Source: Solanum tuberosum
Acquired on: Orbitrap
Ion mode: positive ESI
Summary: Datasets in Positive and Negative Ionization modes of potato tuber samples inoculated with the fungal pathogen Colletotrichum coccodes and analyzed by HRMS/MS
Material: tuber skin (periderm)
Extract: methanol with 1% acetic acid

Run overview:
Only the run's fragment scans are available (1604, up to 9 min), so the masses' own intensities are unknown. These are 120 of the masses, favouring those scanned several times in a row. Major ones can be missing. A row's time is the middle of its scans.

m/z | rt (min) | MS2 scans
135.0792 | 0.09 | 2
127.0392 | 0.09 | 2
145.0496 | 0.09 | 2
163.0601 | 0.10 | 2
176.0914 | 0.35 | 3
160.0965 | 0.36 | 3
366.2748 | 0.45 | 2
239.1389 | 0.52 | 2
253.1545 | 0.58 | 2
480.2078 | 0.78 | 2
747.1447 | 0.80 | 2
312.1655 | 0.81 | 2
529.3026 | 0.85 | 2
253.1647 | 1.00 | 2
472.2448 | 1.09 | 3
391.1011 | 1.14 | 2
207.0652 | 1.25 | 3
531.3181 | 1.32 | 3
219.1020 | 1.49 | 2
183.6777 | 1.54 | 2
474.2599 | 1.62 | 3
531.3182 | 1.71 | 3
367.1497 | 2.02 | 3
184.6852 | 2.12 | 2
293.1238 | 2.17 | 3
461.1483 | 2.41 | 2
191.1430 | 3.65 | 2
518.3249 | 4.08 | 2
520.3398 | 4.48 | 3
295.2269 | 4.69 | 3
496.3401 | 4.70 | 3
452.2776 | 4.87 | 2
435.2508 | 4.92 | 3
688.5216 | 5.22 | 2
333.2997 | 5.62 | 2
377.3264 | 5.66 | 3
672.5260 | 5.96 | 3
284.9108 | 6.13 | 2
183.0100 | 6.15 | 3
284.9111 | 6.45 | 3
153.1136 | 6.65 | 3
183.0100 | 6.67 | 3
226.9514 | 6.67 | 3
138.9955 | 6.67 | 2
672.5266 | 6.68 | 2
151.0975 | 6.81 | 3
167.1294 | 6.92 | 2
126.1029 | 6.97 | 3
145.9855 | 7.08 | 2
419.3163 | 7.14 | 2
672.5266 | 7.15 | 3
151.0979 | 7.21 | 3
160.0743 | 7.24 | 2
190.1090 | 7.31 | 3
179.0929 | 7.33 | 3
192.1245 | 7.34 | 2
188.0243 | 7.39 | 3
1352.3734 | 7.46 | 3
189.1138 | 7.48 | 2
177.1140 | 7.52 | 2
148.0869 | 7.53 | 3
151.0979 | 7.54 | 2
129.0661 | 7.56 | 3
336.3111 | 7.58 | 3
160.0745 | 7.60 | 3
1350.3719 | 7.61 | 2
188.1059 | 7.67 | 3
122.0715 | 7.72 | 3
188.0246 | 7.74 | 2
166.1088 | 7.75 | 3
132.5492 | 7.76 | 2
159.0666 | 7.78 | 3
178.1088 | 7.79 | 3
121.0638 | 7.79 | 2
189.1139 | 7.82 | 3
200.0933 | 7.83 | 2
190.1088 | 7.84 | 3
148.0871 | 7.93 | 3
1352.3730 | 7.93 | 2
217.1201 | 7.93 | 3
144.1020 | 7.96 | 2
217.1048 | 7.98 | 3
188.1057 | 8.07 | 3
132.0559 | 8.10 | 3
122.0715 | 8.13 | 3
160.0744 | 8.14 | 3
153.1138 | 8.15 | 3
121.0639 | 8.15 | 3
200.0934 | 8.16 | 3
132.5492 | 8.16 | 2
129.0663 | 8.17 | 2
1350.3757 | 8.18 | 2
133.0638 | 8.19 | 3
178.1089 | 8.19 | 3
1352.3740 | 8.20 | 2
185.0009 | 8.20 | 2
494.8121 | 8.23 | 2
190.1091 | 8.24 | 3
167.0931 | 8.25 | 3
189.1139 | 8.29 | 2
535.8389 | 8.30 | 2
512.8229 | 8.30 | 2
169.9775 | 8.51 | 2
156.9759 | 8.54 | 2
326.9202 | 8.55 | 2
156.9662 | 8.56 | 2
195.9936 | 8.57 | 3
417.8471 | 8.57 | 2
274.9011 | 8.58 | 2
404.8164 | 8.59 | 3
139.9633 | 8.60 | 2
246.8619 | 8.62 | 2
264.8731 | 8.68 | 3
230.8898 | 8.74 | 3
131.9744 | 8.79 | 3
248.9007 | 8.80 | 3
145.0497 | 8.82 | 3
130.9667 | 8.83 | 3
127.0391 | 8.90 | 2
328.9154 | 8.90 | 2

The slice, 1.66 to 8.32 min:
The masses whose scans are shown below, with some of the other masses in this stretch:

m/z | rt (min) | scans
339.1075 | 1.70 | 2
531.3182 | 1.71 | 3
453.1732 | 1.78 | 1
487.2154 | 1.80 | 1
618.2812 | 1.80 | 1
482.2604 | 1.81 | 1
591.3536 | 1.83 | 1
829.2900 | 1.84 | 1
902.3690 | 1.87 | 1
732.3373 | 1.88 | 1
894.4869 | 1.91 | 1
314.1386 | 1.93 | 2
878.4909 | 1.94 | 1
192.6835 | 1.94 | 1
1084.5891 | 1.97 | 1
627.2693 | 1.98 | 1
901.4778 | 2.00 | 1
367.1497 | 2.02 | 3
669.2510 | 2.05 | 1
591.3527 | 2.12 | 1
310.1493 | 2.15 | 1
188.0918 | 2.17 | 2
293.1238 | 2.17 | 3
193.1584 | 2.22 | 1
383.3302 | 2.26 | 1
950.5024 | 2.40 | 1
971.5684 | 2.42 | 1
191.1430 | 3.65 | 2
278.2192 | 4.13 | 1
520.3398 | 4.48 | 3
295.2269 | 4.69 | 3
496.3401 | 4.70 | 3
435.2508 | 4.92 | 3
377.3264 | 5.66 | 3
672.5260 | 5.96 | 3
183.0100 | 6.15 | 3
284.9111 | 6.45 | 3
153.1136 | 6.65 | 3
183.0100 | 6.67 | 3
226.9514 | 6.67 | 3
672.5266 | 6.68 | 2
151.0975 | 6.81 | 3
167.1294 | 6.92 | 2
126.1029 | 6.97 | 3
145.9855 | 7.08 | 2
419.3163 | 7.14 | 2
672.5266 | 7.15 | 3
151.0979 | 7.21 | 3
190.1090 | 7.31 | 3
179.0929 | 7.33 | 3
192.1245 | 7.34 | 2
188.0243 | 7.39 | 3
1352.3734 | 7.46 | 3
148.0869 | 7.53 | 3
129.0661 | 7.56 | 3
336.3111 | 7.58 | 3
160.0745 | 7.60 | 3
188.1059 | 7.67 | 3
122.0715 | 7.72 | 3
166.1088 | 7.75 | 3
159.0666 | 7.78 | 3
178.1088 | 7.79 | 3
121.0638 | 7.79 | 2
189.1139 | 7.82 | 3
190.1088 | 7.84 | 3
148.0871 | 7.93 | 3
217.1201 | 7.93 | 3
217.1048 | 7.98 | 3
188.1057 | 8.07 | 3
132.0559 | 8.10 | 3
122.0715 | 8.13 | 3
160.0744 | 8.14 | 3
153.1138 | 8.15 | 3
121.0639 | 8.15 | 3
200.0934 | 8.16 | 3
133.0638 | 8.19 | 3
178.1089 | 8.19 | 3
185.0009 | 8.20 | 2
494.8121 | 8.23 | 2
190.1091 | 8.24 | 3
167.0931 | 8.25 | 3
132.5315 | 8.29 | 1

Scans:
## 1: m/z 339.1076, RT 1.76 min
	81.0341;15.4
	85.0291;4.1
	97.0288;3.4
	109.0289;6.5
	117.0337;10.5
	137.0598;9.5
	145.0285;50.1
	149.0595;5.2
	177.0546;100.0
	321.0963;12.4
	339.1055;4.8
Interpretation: Ion formula C16H19O8+; adduct and structure open. Estimated probability 1.00. Likely class: Cinnamic acids and derivatives.
Assigned peaks:
  81.0341 = C5H5O+
  85.0291 = C4H5O2+
  109.0289 = C6H5O2+
  117.0337 = C8H5O+
  137.0598 = C8H9O2+
  145.0285 = C9H5O2+
  149.0595 = C9H9O2+
  177.0546 = C10H9O3+
  321.0963 = C16H17O7+ (H2O lost)
  339.1055 = C16H19O8+ precursor

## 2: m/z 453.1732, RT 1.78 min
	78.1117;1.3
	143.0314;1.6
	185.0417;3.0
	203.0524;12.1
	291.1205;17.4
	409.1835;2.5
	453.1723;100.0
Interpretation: Ion C20H30NaO10+, likely [M+Na]+ of C20H30O10; structure open. Estimated probability 0.97.
Assigned peaks:
  143.0314 = C4H8NaO4+
  185.0417 = C6H10NaO5+
  203.0524 = C6H12NaO6+
  291.1205 = C14H20NaO5+
  409.1835 = C19H30NaO8+ (CO2 lost)
  453.1723 = C20H30NaO10+ precursor

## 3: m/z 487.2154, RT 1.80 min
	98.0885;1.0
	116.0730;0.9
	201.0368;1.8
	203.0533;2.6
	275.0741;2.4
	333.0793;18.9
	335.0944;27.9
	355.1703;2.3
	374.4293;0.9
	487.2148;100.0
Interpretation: Tentatively C=CC(C)(CCC=C(C)CO)OC1OC(COC2OCC(O)C(O)C2O)C(O)C(O)C1O or a related isomer (C21H36O11, [M+Na]+). Estimated probability 0.52. Likely class: Fatty Acyls.
Assigned peaks:
  201.0368 = C6H10NaO6+
  203.0533 = C6H12NaO6+
  275.0741 = C9H16NaO8+
  333.0793 = C11H18NaO10+
  335.0944 = C11H20NaO10+
  487.2148 = C21H36NaO11+ precursor
Candidates for C21H36O11 [M+Na]+, with the chance of each:
  0.17 C=CC(C)(CCC=C(C)CO)OC1OC(COC2OCC(O)C(O)C2O)C(O)C(O)C1O
  0.83 other

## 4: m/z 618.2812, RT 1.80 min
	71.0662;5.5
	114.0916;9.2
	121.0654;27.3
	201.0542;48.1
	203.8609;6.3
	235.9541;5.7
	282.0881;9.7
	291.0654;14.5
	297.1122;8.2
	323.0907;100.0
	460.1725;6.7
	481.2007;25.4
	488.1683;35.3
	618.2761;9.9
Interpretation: Ion C34H40N3O8+, likely [M+H]+ of C34H39N3O8; structure open. Estimated probability 1.00.
Assigned peaks:
  114.0916 = C6H12NO+
  121.0654 = C8H9O+
  201.0542 = C12H9O3+
  282.0881 = C15H12N3O3+
  291.0654 = C18H11O4+
  297.1122 = C18H17O4+
  460.1725 = C22H26N3O8+
  618.2761 = C34H40N3O8+ precursor

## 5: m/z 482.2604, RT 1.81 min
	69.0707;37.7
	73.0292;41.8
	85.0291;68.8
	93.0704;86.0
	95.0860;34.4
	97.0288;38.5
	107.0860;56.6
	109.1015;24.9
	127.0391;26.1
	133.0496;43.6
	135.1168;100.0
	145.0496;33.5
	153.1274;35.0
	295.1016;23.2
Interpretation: Appears at about the same time as scan 3, and the two masses fit one molecule, C21H36O11, as [M+Na]+ there and [M+NH4]+ here. The ion is then C21H40NO11+.
Assigned peaks:
  69.0707 = C5H9+
  73.0292 = C3H5O2+
  85.0291 = C4H5O2+
  93.0704 = C7H9+
  95.0860 = C7H11+
  97.0288 = C5H5O2+
  107.0860 = C8H11+
  109.1015 = C8H13+
  127.0391 = C6H7O3+
  135.1168 = C10H15+
  145.0496 = C6H9O4+
  153.1274 = C10H17O+
  295.1016 = C11H19O9+

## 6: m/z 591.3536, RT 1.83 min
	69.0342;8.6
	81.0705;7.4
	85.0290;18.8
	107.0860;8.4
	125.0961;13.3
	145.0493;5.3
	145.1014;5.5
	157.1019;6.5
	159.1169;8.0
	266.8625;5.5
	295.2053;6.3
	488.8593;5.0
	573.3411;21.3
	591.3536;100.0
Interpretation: Ion formula C33H51O9+; adduct and structure open. Estimated probability 0.96.
Assigned peaks:
  69.0342 = C4H5O+
  81.0705 = C6H9+
  85.0290 = C4H5O2+
  107.0860 = C8H11+
  125.0961 = C8H13O+
  145.0493 = C6H9O4+
  145.1014 = C11H13+
  157.1019 = C12H13+
  159.1169 = C12H15+
  295.2053 = C21H27O+
  573.3411 = C33H49O8+ (H2O lost)
  591.3536 = C33H51O9+ precursor

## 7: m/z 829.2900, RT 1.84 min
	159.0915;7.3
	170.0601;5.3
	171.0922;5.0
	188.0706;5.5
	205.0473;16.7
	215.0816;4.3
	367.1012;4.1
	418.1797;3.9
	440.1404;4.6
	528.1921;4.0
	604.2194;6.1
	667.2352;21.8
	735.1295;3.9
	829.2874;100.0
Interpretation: Mass differences fit C6H10O5 to 667.2352. By mass alone: 171.0922 C11H11N2+, 159.0915 C10H11N2+.

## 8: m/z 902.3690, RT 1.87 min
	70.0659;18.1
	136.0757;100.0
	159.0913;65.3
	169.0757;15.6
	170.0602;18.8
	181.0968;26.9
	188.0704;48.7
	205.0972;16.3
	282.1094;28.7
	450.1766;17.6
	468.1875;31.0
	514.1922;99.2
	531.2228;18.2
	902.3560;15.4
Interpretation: By mass alone: 159.0913 C10H11N2+, 70.0659 C4H8N+.

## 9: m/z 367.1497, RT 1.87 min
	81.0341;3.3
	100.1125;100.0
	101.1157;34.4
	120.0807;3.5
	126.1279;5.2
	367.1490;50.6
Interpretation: By mass alone: 126.1279 C8H16N+, 100.1125 C6H14N+.

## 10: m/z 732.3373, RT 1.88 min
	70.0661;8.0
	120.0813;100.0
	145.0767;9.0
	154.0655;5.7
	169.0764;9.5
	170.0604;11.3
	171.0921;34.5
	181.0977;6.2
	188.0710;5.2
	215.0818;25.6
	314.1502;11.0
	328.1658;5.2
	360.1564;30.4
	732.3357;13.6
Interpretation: By mass alone: 171.0921 C11H11N2+, 145.0767 C9H9N2+, 120.0813 C8H10N+, 70.0661 C4H8N+.

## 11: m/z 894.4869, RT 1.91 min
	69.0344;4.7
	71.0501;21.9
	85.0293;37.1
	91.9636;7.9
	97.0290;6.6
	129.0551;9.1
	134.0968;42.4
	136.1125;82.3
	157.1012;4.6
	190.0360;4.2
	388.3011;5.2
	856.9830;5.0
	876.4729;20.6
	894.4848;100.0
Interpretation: By mass alone: 157.1012 C12H13+, 136.1125 C9H14N+, 134.0968 C9H12N+, 129.0551 C6H9O3+, 97.0290 C5H5O2+, 85.0293 C4H5O2+, 71.0501 C4H7O+, 69.0344 C4H5O+.

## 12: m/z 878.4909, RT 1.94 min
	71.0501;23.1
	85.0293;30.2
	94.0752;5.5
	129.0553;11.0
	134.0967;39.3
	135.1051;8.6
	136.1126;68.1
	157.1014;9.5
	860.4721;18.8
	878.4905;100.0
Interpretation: By mass alone: 157.1014 C12H13+, 136.1126 C9H14N+, 134.0967 C9H12N+, 129.0553 C6H9O3+, 85.0293 C4H5O2+, 71.0501 C4H7O+.

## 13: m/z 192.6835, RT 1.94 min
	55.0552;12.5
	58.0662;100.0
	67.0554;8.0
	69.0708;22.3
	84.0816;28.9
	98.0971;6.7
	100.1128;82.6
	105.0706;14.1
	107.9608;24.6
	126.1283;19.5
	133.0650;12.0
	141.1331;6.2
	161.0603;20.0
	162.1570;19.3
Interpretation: No annotation.

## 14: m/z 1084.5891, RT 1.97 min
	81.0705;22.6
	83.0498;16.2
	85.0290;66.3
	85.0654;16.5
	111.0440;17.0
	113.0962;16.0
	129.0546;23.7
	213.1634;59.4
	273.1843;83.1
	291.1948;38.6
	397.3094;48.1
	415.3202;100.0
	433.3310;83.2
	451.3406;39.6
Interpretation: Ion C51H90NO23+, likely [M+NH4]+ of C51H86O23; structure open. Estimated probability 0.92. Likely class: Steroids and steroid derivatives.
Assigned peaks:
  81.0705 = C6H9+
  83.0498 = C5H7O+
  85.0290 = C4H5O2+
  85.0654 = C5H9O+
  111.0440 = C6H7O2+
  113.0962 = C7H13O+
  129.0546 = C6H9O3+
  213.1634 = C16H21+
  273.1843 = C18H25O2+
  291.1948 = C18H27O3+
  397.3094 = C27H41O2+
  415.3202 = C27H43O3+
  433.3310 = C27H45O4+
  451.3406 = C27H47O5+

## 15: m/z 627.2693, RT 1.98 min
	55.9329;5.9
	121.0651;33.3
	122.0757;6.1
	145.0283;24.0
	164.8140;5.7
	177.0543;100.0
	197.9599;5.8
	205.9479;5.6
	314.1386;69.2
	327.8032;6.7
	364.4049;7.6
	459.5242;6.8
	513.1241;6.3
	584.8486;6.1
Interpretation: Ion formula C36H39N2O8+; adduct and structure open. Estimated probability 1.00.
Assigned peaks:
  121.0651 = C8H9O+
  145.0283 = C9H5O2+
  177.0543 = C10H9O3+
  314.1386 = C18H20NO4+

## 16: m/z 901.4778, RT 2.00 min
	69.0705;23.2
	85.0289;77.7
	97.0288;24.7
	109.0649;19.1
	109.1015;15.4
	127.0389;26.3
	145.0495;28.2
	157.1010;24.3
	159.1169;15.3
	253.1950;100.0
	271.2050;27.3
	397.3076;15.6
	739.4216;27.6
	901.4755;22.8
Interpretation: Ion formula C45H73O18+; adduct and structure open. Estimated probability 0.99. Likely class: Steroids and steroid derivatives.
Assigned peaks:
  69.0705 = C5H9+
  85.0289 = C4H5O2+
  97.0288 = C5H5O2+
  109.0649 = C7H9O+
  109.1015 = C8H13+
  127.0389 = C6H7O3+
  145.0495 = C6H9O4+
  157.1010 = C12H13+
  159.1169 = C12H15+
  253.1950 = C19H25+
  271.2050 = C19H27O+
  901.4755 = C45H73O18+ precursor

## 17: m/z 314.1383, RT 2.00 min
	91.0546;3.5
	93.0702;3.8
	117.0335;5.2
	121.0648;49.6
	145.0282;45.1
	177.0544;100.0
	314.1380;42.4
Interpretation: feruloyltyramine, C18H19NO4, [M+H]+, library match (level 2). SMILES COc1cc(C=CC(=O)NCCc2ccc(O)cc2)ccc1O.
Assigned peaks:
  91.0546 = C7H7+ benzyl/tropylium
  93.0702 = C7H9+
  117.0335 = C8H5O+
  121.0648 = C8H9O+ (*CCc1ccc(O)cc1)
  145.0282 = C9H5O2+
  177.0544 = C10H9O3+ feruloyl acylium
  314.1380 = C18H20NO4+ precursor

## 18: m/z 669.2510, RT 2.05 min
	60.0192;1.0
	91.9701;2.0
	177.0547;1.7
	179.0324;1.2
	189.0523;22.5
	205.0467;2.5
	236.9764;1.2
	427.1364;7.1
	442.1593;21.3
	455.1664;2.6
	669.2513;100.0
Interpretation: Ion C33H42NaO13+, likely [M+Na]+ of C33H42O13; structure open. Estimated probability 0.97. Likely class: Furanoid lignans.
Assigned peaks:
  177.0547 = C10H9O3+
  179.0324 = C7H8NaO4+
  189.0523 = C9H10NaO3+
  205.0467 = C9H10NaO4+
  427.1364 = C21H24NaO8+
  442.1593 = C22H27NaO8+•
  455.1664 = C23H28NaO8+
  669.2513 = C33H42NaO13+ precursor
Candidates for C33H42O13 [M+Na]+, with the chance of each:
  0.13 COc1cc(CC2COC(c3cc(OC)c(OC(CO)C(O)c4cc(OC)c(O)c(OC)c4)c(OC)c3)C2CO)cc(OC)c1O (in silico)
  0.87 other

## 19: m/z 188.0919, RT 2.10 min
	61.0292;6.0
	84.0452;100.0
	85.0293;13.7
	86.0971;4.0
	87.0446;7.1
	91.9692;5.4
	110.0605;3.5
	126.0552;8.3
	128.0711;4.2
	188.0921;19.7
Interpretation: Ion formula C8H14NO4+; adduct and structure open. Estimated probability 1.00.
Assigned peaks:
  61.0292 = C2H5O2+
  84.0452 = C4H6NO+
  85.0293 = C4H5O2+
  87.0446 = C4H7O2+
  126.0552 = C6H8NO2+ (C2H6O2 lost)
  128.0711 = C6H10NO2+ (C2H4O2 lost)
  188.0921 = C8H14NO4+ precursor
Candidates for C8H15NO5 [M+H-H2O]+, with the chance of each:
  0.44 2-(Acetylamino)-2,6-Dideoxy-Alpha-Galactopyranose, CC(=O)NC1C(O)OC(C)C(O)C1O
  0.05 N-(3,4,5-trihydroxy-6-methyloxan-2-yl)acetamide, CC(=O)NC1OC(C)C(O)C(O)C1O
  0.51 other

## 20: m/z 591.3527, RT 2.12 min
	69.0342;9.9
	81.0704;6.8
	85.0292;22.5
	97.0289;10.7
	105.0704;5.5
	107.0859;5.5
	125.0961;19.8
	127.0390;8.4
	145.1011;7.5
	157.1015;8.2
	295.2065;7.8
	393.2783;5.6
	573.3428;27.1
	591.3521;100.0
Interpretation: Ion formula C33H51O9+; adduct and structure open. Estimated probability 1.00. Likely class: Steroids and steroid derivatives.
Assigned peaks:
  69.0342 = C4H5O+
  81.0704 = C6H9+
  85.0292 = C4H5O2+
  97.0289 = C5H5O2+
  105.0704 = C8H9+
  107.0859 = C8H11+
  125.0961 = C8H13O+
  127.0390 = C6H7O3+
  145.1011 = C11H13+
  157.1015 = C12H13+
  295.2065 = C21H27O+
  393.2783 = C27H37O2+
  573.3428 = C33H49O8+ (H2O lost)
  591.3521 = C33H51O9+ precursor

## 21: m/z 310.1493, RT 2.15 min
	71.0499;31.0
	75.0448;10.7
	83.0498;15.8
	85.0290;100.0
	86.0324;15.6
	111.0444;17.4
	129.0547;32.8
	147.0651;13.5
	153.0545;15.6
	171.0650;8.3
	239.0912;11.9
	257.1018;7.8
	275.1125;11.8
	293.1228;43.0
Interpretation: Best ion formula, uncertain: C12H24NO8+. This ion alone may not settle the call. Estimated probability 0.72.
Assigned peaks:
  71.0499 = C4H7O+
  75.0448 = C3H7O2+
  83.0498 = C5H7O+
  85.0290 = C4H5O2+
  111.0444 = C6H7O2+
  129.0547 = C6H9O3+
  147.0651 = C6H11O4+
  153.0545 = C8H9O3+
  239.0912 = C12H15O5+
  257.1018 = C12H17O6+ (2 H2O + NH3 lost)
  275.1125 = C12H19O7+ (H2O + NH3 lost)
  293.1228 = C12H21O8+ (NH3 lost)

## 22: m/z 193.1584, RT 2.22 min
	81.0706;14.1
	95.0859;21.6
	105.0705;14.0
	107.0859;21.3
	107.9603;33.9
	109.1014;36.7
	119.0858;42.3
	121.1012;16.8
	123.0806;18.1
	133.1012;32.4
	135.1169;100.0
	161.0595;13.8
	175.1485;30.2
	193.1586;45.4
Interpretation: Ion formula C13H21O+; adduct and structure open. Estimated probability 1.00.
Assigned peaks:
  81.0706 = C6H9+
  95.0859 = C7H11+ (C6H10O lost)
  105.0705 = C8H9+ (C5H12O lost)
  107.0859 = C8H11+ (C5H10O lost)
  109.1014 = C8H13+ (C5H8O lost)
  119.0858 = C9H11+ (C4H10O lost)
  121.1012 = C9H13+ (C4H8O lost)
  123.0806 = C8H11O+ (C5H10 lost)
  133.1012 = C10H13+ (C3H8O lost)
  135.1169 = C10H15+ (C3H6O lost)
  175.1485 = C13H19+ (H2O lost)
  193.1586 = C13H21O+ precursor

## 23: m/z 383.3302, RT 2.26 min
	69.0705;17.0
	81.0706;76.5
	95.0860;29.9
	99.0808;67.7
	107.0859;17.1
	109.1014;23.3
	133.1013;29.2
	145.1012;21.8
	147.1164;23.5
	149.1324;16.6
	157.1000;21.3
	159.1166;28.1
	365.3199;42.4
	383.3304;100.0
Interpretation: Ion formula C27H43O+; adduct and structure open. Estimated probability 1.00. Likely class: Steroids and steroid derivatives.
Assigned peaks:
  69.0705 = C5H9+
  81.0706 = C6H9+
  95.0860 = C7H11+
  99.0808 = C6H11O+
  107.0859 = C8H11+
  109.1014 = C8H13+
  133.1013 = C10H13+
  145.1012 = C11H13+
  147.1164 = C11H15+
  149.1324 = C11H17+
  159.1166 = C12H15+
  365.3199 = C27H41+ (H2O lost)
  383.3304 = C27H43O+ precursor

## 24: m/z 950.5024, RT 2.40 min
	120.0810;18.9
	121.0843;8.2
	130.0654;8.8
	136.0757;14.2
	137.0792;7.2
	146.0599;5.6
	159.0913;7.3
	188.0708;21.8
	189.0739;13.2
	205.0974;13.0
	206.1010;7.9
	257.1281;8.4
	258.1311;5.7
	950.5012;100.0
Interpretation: Ion C52H68N7O10+, likely [M+H]+ of C52H67N7O10; structure open. Estimated probability 0.76.
Assigned peaks:
  120.0810 = C8H10N+
  130.0654 = C9H8N+
  136.0757 = C8H10NO+
  146.0599 = C9H8NO+
  159.0913 = C10H11N2+
  188.0708 = C11H10NO2+
  205.0974 = C11H13N2O2+
  257.1281 = C15H17N2O2+
  950.5012 = C52H68N7O10+ precursor
Candidates for C52H67N7O10 [M+H]+, with the chance of each:
  0.48 CCC(C)C(NC(=O)C(CC(=O)O)NC(=O)C(CC(C)C)NC(=O)C(NC(C)=O)C1c2ccccc2CCc2ccccc21)C(=O)NC(C(=O)NC(Cc1c[nH]c2ccccc12)C(=O)O)C(C)CC
  0.52 other

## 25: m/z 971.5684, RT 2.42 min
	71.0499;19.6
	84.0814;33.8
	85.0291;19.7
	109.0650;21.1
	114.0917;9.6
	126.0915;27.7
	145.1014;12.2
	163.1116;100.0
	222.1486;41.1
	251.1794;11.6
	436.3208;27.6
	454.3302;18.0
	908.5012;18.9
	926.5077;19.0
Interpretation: By mass alone: 145.1014 C11H13+, 114.0917 C6H12NO+, 109.0650 C7H9O+, 85.0291 C4H5O2+, 84.0814 C5H10N+, 71.0499 C4H7O+.

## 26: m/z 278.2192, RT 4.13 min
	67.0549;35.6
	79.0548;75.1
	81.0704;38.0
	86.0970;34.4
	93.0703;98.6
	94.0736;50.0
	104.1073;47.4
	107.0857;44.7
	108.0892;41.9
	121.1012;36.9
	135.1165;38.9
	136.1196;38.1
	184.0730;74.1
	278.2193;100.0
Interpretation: By mass alone: 104.1073 C5H14NO+, 86.0970 C5H12N+, 81.0704 C6H9+, 67.0549 C5H7+.

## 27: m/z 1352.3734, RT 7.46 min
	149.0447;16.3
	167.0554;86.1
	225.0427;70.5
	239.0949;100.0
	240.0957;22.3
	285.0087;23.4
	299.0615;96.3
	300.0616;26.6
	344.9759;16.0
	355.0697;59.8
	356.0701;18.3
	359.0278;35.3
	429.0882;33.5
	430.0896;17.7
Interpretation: Reads as siloxane background ion. Estimated probability 0.95.

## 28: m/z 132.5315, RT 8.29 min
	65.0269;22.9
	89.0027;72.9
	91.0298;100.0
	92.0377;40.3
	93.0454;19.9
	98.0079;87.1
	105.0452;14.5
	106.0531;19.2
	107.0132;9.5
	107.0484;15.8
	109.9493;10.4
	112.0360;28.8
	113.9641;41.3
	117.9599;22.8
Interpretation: Unassigned.

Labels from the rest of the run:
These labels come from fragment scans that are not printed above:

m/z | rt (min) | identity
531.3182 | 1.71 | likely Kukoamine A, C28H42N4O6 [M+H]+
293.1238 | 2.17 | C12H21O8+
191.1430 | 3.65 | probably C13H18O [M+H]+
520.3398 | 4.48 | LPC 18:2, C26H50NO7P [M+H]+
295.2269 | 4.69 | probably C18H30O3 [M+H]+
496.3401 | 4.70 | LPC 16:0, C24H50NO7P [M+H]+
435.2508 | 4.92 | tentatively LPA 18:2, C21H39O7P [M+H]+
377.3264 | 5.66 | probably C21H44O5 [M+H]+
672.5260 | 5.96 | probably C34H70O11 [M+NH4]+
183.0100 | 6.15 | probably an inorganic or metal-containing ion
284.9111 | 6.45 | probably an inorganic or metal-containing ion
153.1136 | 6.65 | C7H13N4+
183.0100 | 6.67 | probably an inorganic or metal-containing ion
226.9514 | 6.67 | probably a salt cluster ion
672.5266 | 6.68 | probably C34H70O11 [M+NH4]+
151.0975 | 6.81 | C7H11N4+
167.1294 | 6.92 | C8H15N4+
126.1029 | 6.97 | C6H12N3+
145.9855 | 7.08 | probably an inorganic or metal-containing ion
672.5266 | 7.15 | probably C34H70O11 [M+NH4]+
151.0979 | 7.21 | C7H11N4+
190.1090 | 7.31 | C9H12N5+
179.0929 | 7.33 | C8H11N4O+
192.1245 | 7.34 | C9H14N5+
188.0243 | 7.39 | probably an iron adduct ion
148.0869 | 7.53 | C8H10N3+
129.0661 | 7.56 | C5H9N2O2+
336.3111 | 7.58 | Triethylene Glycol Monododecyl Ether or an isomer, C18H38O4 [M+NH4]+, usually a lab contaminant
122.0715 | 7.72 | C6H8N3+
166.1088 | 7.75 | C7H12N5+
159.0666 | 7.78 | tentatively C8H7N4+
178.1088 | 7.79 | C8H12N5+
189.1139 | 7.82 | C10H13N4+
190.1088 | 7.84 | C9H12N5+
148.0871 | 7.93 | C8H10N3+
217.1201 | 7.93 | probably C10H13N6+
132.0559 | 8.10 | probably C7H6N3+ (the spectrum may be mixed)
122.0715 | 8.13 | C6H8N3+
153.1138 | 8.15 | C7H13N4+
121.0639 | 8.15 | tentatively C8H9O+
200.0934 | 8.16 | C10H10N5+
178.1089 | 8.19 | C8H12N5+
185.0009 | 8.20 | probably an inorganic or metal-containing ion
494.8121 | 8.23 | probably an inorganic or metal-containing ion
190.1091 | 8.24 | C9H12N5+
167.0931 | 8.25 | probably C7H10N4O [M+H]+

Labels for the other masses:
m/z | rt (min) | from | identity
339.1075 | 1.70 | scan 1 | C16H19O8+
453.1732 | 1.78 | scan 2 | probably C20H30O10 [M+Na]+
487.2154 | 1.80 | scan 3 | tentatively C=CC(C)(CCC=C(C)CO)OC1OC(COC2OCC(O)C(O)C2O)C(O)C(O)C1O or an isomer, C21H36O11 [M+Na]+
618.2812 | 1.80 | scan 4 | probably C34H39N3O8 [M+H]+
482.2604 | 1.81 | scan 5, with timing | probably [M+NH4]+ of the molecule that gives 487.2154 (C21H36O11)
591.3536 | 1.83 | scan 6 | C33H51O9+
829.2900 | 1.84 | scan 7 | unassigned
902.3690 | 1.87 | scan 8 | unassigned
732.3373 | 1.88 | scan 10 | unassigned
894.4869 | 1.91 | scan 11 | unassigned
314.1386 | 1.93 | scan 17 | putatively feruloyltyramine, C18H19NO4 [M+H]+
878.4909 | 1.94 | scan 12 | unassigned
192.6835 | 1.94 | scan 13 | unassigned
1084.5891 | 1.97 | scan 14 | probably C51H86O23 [M+NH4]+
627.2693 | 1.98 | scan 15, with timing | probably [2M+H]+ of the molecule that gives 314.1386 (putatively feruloyltyramine)
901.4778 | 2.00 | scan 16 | C45H73O18+
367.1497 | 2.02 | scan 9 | unassigned
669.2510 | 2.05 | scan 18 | probably C33H42O13 [M+Na]+
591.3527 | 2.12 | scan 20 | C33H51O9+
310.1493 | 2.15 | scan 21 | tentatively C12H24NO8+
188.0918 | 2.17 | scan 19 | C8H14NO4+
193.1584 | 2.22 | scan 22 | C13H21O+
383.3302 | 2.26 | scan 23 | C27H43O+
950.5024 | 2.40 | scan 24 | probably C52H67N7O10 [M+H]+
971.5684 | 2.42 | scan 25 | unassigned
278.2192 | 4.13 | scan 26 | unassigned
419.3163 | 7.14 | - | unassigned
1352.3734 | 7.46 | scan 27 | probably a siloxane background ion
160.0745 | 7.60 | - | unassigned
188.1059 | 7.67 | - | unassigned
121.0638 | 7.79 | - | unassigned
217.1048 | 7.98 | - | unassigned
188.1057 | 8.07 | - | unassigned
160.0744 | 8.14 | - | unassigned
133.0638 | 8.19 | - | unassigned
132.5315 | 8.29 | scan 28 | unassigned

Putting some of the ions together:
- At 1.80 min, 2 masses probably come from one molecule, tentatively C=CC(C)(CCC=C(C)CO)OC1OC(COC2OCC(O)C(O)C2O)C(O)C(O)C1O or an isomer (C21H36O11): 487.2154 [M+Na]+ and 482.2604 [M+NH4]+.
- At 1.93 min, 2 masses probably come from one molecule, putatively feruloyltyramine (C18H19NO4): 314.1386 [M+H]+ and 627.2693 [2M+H]+.